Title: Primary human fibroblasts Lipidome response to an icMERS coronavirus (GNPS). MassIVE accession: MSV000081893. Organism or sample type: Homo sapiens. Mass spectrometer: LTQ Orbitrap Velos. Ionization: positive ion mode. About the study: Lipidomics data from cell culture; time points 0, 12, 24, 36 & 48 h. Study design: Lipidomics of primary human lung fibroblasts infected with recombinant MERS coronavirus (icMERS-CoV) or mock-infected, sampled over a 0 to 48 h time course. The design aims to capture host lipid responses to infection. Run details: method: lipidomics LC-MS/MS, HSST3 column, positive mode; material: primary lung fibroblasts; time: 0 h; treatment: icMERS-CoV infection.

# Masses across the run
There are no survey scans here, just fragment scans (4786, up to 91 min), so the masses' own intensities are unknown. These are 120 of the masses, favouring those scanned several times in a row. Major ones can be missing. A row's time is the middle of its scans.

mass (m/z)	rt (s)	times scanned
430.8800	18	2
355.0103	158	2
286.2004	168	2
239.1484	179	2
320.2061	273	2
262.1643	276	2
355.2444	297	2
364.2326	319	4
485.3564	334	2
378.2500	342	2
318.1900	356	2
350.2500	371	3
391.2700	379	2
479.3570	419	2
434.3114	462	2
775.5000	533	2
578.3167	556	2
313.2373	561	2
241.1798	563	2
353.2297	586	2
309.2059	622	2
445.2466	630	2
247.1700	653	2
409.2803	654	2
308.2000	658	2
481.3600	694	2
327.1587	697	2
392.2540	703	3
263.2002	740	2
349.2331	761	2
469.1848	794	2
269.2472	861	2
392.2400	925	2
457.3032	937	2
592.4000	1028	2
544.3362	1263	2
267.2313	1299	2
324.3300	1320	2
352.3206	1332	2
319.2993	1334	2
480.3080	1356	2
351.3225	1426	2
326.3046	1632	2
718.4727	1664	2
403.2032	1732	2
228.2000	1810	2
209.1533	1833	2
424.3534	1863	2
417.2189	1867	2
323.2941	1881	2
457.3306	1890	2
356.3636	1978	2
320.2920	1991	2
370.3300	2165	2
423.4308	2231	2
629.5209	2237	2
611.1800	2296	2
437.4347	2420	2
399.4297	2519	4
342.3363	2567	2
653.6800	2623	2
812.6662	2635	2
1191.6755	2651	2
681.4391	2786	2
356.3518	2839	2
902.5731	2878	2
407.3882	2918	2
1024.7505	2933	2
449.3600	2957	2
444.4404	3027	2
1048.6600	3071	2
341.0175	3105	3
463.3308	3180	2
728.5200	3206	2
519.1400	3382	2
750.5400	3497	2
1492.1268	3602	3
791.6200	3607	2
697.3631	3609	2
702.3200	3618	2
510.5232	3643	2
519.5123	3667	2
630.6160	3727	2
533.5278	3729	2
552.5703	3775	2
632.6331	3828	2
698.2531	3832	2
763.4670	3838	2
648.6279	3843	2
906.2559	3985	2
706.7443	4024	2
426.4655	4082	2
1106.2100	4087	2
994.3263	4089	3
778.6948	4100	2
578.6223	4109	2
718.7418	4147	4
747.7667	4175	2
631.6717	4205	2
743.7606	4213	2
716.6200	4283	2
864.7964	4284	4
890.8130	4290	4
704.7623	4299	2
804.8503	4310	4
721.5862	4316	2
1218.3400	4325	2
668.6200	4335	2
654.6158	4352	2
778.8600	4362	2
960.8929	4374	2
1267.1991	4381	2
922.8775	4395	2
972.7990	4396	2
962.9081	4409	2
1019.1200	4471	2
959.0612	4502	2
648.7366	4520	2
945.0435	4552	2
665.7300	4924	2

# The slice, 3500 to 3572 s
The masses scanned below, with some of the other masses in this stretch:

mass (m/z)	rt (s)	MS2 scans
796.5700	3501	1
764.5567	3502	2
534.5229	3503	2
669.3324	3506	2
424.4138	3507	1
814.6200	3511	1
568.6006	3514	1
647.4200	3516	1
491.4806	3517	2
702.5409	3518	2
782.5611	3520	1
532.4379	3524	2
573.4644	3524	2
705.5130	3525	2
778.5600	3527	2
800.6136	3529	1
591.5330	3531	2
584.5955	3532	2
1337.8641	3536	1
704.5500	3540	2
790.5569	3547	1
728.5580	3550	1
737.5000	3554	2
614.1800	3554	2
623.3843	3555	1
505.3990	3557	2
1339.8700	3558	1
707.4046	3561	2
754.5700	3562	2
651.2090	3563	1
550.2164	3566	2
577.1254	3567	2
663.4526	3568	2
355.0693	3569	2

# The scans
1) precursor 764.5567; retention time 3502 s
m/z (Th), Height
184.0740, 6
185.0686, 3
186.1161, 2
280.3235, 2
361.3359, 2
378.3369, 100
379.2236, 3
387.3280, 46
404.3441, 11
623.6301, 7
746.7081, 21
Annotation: Composition C44H79NO7P+; not identified further. Likely class: Glycerophospholipids. A better scan would help confirm this.
Peaks:
  378.3369 C24H44NO2+
  387.3280 C26H43O2+

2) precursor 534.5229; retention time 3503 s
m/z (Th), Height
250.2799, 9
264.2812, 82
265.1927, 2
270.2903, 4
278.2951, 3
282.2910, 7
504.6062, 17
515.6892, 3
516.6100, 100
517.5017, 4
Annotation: Composition C35H68NO2+; not identified further. A better scan would help confirm this. Some main peaks are unassigned, so the spectrum may be mixed.

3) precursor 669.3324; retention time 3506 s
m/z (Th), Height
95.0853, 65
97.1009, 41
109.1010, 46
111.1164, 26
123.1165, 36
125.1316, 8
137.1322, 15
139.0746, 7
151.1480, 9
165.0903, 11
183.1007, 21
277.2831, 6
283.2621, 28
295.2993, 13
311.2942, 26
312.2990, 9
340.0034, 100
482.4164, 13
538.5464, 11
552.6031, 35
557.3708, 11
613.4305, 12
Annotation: By mass alone: 151.1480 C11H19+, 137.1322 C10H17+, 125.1316 C9H17+, 123.1165 C9H15+, 111.1164 C8H15+, 109.1010 C8H13+, 97.1009 C7H13+, 95.0853 C7H11+. No formula scored well. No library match.

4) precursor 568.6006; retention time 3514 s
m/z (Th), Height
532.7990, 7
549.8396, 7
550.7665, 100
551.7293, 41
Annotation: Composition C37H78NO2+; not identified further. A better scan would help confirm this.

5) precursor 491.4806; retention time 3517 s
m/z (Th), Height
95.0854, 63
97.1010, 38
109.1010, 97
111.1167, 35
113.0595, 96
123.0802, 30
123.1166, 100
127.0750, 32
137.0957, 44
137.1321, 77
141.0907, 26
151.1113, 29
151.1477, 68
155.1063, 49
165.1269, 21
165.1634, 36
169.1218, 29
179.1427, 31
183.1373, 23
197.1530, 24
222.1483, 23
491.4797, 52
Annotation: Ion C33H63O2+, likely [M+H]+ of C33H62O2; structure open.
Possible structures for C33H62O2 [M+H]+ (probability):
  CCCCCCCCCCCCCCCCCCCCCCCCCCCCC1=CC(C)OC1=O (in silico), p=0.13
  other, p=0.87
Peaks:
  95.0854 C7H11+
  97.1010 C7H13+
  109.1010 C8H13+
  111.1167 C8H15+
  113.0595 C6H9O2+
  123.0802 C8H11O+
  123.1166 C9H15+
  127.0750 C7H11O2+
  137.0957 C9H13O+
  137.1321 C10H17+
  141.0907 C8H13O2+
  151.1113 C10H15O+
  151.1477 C11H19+
  155.1063 C9H15O2+
  165.1269 C11H17O+
  165.1634 C12H21+
  169.1218 C10H17O2+
  179.1427 C12H19O+
  183.1373 C11H19O2+
  197.1530 C12H21O2+
  491.4797 precursor

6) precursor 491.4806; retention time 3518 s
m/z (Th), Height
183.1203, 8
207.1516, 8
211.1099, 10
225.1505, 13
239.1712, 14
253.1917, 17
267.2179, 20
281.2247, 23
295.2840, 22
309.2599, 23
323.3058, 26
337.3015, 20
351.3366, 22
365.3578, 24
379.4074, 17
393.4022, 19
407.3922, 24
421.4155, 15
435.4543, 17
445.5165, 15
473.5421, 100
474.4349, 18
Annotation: Ion formula probably C33H63O2+. A better scan would help confirm this. Some main peaks are unassigned, so the spectrum may be mixed.

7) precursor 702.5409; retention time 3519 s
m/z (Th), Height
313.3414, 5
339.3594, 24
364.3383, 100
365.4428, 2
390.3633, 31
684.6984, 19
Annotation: Ion formula probably C39H77NO7P+. Some main peaks are unassigned, so the spectrum may be mixed.

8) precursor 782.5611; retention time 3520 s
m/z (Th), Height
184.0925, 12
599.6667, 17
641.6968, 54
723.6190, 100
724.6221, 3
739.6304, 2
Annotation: Ion formula probably C44H81NO8P+. A better scan would help confirm this. Some main peaks are unassigned, so the spectrum may be mixed.

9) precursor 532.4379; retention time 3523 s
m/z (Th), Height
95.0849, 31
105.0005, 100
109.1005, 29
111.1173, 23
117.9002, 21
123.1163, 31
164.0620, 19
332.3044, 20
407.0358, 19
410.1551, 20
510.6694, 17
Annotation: By mass alone: 123.1163 C9H15+, 111.1173 C8H15+. Ranked ion formulas (unconfirmed): C30H62NO4S+ 0.21. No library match.

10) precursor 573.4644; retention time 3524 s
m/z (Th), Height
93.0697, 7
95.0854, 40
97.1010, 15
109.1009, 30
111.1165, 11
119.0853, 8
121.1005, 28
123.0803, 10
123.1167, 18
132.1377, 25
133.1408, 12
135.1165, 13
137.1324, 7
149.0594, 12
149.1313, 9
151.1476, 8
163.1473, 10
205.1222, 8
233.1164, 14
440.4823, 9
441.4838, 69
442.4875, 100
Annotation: By mass alone: 151.1476 C11H19+, 137.1324 C10H17+, 135.1165 C10H15+, 132.1377 C7H18NO+, 123.1167 C9H15+, 119.0853 C9H11+, 111.1165 C8H15+, 109.1009 C8H13+, 97.1010 C7H13+, 95.0854 C7H11+, 93.0697 C7H9+. No formula scored well. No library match.

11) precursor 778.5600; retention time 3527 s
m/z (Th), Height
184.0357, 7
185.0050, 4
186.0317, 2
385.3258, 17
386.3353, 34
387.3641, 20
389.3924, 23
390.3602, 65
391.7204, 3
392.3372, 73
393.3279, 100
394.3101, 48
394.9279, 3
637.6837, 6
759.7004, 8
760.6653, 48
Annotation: Ion formula probably C41H81NO10P+.
Peaks:
  184.0357 C4H11NO5P+
  387.3641 C27H47O+
  392.3372 C21H46NO5+

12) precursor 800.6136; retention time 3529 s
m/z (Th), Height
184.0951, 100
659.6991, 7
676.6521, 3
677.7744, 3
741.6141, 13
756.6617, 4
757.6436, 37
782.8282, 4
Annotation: Ion formula probably C45H87NO8P+.
Peaks:
  184.0951 C9H14NO3+
  741.6141 C44H86O6P+ loss of CHNO2

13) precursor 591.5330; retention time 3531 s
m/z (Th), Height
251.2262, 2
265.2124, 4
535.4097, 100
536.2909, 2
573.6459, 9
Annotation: Ion formula probably C38H71O4+. Some main peaks are unassigned, so the spectrum may be mixed.

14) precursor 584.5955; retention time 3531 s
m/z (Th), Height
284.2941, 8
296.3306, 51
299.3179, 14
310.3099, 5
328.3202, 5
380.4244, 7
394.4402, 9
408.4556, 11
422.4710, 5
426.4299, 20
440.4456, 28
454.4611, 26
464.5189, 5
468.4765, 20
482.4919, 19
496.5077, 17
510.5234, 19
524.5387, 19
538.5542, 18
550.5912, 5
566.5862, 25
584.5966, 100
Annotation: Ion formula probably C37H78NO3+.
Peaks:
  284.2941 C18H38NO+
  296.3306 C20H42N+
  310.3099 C20H40NO+
  328.3202 C20H42NO2+
  380.4244 C26H54N+
  394.4402 C27H56N+
  408.4556 C28H58N+
  422.4710 C29H60N+
  426.4299 C27H56NO2+
  440.4456 C28H58NO2+
  454.4611 C29H60NO2+
  464.5189 C32H66N+
  468.4765 C30H62NO2+
  482.4919 C31H64NO2+
  496.5077 C32H66NO2+ loss of C5H12O
  510.5234 C33H68NO2+ loss of C4H10O
  524.5387 C34H70NO2+ loss of C3H8O
  538.5542 C35H72NO2+ loss of C2H6O
  566.5862 C37H76NO2+ loss of H2O
  584.5966 precursor

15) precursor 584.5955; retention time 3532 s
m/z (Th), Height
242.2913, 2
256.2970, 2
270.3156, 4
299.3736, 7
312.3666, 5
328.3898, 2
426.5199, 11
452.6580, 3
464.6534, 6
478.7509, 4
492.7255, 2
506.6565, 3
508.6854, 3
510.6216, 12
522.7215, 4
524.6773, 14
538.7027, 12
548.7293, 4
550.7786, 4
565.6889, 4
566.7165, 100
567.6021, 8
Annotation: Ion formula probably C37H78NO3+. This ion alone may not settle the call. Some main peaks are unassigned, so the spectrum may be mixed.

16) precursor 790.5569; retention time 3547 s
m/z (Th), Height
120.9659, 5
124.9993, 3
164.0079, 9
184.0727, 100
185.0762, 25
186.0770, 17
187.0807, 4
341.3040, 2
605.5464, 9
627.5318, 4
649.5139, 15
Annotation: A weak lead: PS 36:1, C42H80NO10P, [M+H]+. The call may need more than this one scan.
Peaks:
  184.0727 C5H15NO4P+
  605.5464 C39H73O4+
  649.5139 C36H74O7P+

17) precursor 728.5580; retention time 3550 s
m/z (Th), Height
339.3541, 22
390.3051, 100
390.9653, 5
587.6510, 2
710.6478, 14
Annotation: Composition C41H79NO7P+; not identified further. Likely class: Glycerophospholipids. A better scan would help confirm this.

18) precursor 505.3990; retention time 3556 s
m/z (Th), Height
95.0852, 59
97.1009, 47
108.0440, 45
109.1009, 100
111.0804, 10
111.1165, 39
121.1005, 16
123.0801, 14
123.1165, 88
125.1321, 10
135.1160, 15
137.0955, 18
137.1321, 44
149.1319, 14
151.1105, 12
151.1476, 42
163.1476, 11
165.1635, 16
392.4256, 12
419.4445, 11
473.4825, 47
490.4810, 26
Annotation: By mass alone: 165.1635 C12H21+, 163.1476 C12H19+, 151.1476 C11H19+, 149.1319 C11H17+, 137.1321 C10H17+, 125.1321 C9H17+, 123.1165 C9H15+, 111.1165 C8H15+, 109.1009 C8H13+, 97.1009 C7H13+, 95.0852 C7H11+. Ranked ion formulas (unconfirmed): C30H53N2O4+ 0.24. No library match.

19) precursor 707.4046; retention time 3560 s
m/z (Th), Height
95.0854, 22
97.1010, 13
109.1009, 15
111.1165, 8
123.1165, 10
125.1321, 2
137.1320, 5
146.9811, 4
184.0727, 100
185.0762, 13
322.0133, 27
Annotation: By mass alone: 123.1165 C9H15+, 111.1165 C8H15+, 109.1009 C8H13+, 97.1010 C7H13+, 95.0854 C7H11+. No formula scored well. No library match.

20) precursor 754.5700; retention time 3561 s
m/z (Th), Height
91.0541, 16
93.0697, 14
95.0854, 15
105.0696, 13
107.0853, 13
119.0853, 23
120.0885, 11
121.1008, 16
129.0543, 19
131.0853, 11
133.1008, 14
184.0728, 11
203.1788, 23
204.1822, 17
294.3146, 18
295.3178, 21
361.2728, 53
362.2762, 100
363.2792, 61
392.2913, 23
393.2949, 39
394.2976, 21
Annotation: Ion formula probably C43H81NO7P+. A better scan would help confirm this.
Peaks:
  91.0541 C7H7+
  93.0697 C7H9+
  95.0854 C7H11+
  105.0696 C8H9+
  107.0853 C8H11+
  119.0853 C9H11+
  121.1008 C9H13+
  129.0543 C6H9O3+
  131.0853 C10H11+
  133.1008 C10H13+
  184.0728 C5H15NO4P+
  203.1788 C15H23+
  294.3146 C20H40N+
  361.2728 C23H37O3+

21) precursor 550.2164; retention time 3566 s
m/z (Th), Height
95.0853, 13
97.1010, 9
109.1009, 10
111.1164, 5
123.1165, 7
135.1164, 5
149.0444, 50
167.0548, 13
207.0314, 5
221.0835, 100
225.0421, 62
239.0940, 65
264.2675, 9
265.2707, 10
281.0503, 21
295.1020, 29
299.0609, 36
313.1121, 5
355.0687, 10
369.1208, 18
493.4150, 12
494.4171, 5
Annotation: By mass alone: 123.1165 C9H15+, 109.1009 C8H13+, 97.1010 C7H13+, 95.0853 C7H11+. No formula scored well. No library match.

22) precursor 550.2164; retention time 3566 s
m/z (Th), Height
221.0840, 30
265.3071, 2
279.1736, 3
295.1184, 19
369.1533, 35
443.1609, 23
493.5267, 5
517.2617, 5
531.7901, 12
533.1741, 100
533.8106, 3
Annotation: Reads as siloxane background ion. A better scan would help confirm this.

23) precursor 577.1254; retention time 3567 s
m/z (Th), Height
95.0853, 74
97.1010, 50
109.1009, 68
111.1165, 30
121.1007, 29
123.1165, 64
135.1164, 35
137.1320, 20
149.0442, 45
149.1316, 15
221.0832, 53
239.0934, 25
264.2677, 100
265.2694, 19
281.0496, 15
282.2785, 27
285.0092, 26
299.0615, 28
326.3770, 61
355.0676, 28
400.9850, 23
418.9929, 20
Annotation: By mass alone: 137.1320 C10H17+, 135.1164 C10H15+, 123.1165 C9H15+, 121.1007 C9H13+, 111.1165 C8H15+, 109.1009 C8H13+, 97.1010 C7H13+, 95.0853 C7H11+. No formula scored well. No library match.

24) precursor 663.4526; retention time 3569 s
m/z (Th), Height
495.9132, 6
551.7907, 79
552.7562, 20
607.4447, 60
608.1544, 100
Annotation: Composition C42H64O4P+; not identified further. A better scan would help confirm this. Some main peaks are unassigned, so the spectrum may be mixed.

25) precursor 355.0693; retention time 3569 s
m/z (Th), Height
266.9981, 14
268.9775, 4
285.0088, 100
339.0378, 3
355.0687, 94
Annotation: Reads as siloxane background ion.

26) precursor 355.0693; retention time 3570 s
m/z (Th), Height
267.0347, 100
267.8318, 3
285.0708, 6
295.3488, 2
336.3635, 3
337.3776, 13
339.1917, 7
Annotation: Reads as siloxane background ion. A better scan would help confirm this.

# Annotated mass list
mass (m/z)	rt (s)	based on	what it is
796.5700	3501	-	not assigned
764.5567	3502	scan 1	probably C44H79NO7P+
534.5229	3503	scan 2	probably C35H68NO2+ (the spectrum may be mixed)
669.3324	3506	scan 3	not assigned
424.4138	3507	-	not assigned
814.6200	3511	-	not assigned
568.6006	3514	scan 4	probably C37H78NO2+
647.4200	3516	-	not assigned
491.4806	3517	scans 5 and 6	probably C33H62O2 [M+H]+
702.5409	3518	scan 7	tentatively C39H77NO7P+ (the spectrum may be mixed)
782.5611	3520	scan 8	tentatively C44H81NO8P+ (the spectrum may be mixed)
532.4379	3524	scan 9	not assigned
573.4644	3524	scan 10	not assigned
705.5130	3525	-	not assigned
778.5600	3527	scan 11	tentatively C41H81NO10P+
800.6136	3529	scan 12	tentatively C45H87NO8P+
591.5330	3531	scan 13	tentatively C38H71O4+ (the spectrum may be mixed)
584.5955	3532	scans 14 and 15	tentatively C37H78NO3+
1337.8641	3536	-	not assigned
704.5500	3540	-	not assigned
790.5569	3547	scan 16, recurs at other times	tentatively PS 36:1, C42H80NO10P [M+H]+ (perhaps background, or a peak's tail)
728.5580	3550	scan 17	probably C41H79NO7P+
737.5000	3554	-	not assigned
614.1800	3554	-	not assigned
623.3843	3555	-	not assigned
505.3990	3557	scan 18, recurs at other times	not assigned (perhaps background, or a peak's tail)
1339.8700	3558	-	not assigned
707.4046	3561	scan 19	not assigned
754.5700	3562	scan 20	tentatively C43H81NO7P+
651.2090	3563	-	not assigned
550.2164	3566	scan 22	probably a siloxane background ion
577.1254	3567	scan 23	not assigned
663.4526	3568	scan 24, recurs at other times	probably C42H64O4P+ (the spectrum may be mixed) (perhaps background, or a peak's tail)
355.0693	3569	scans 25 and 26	probably a siloxane background ion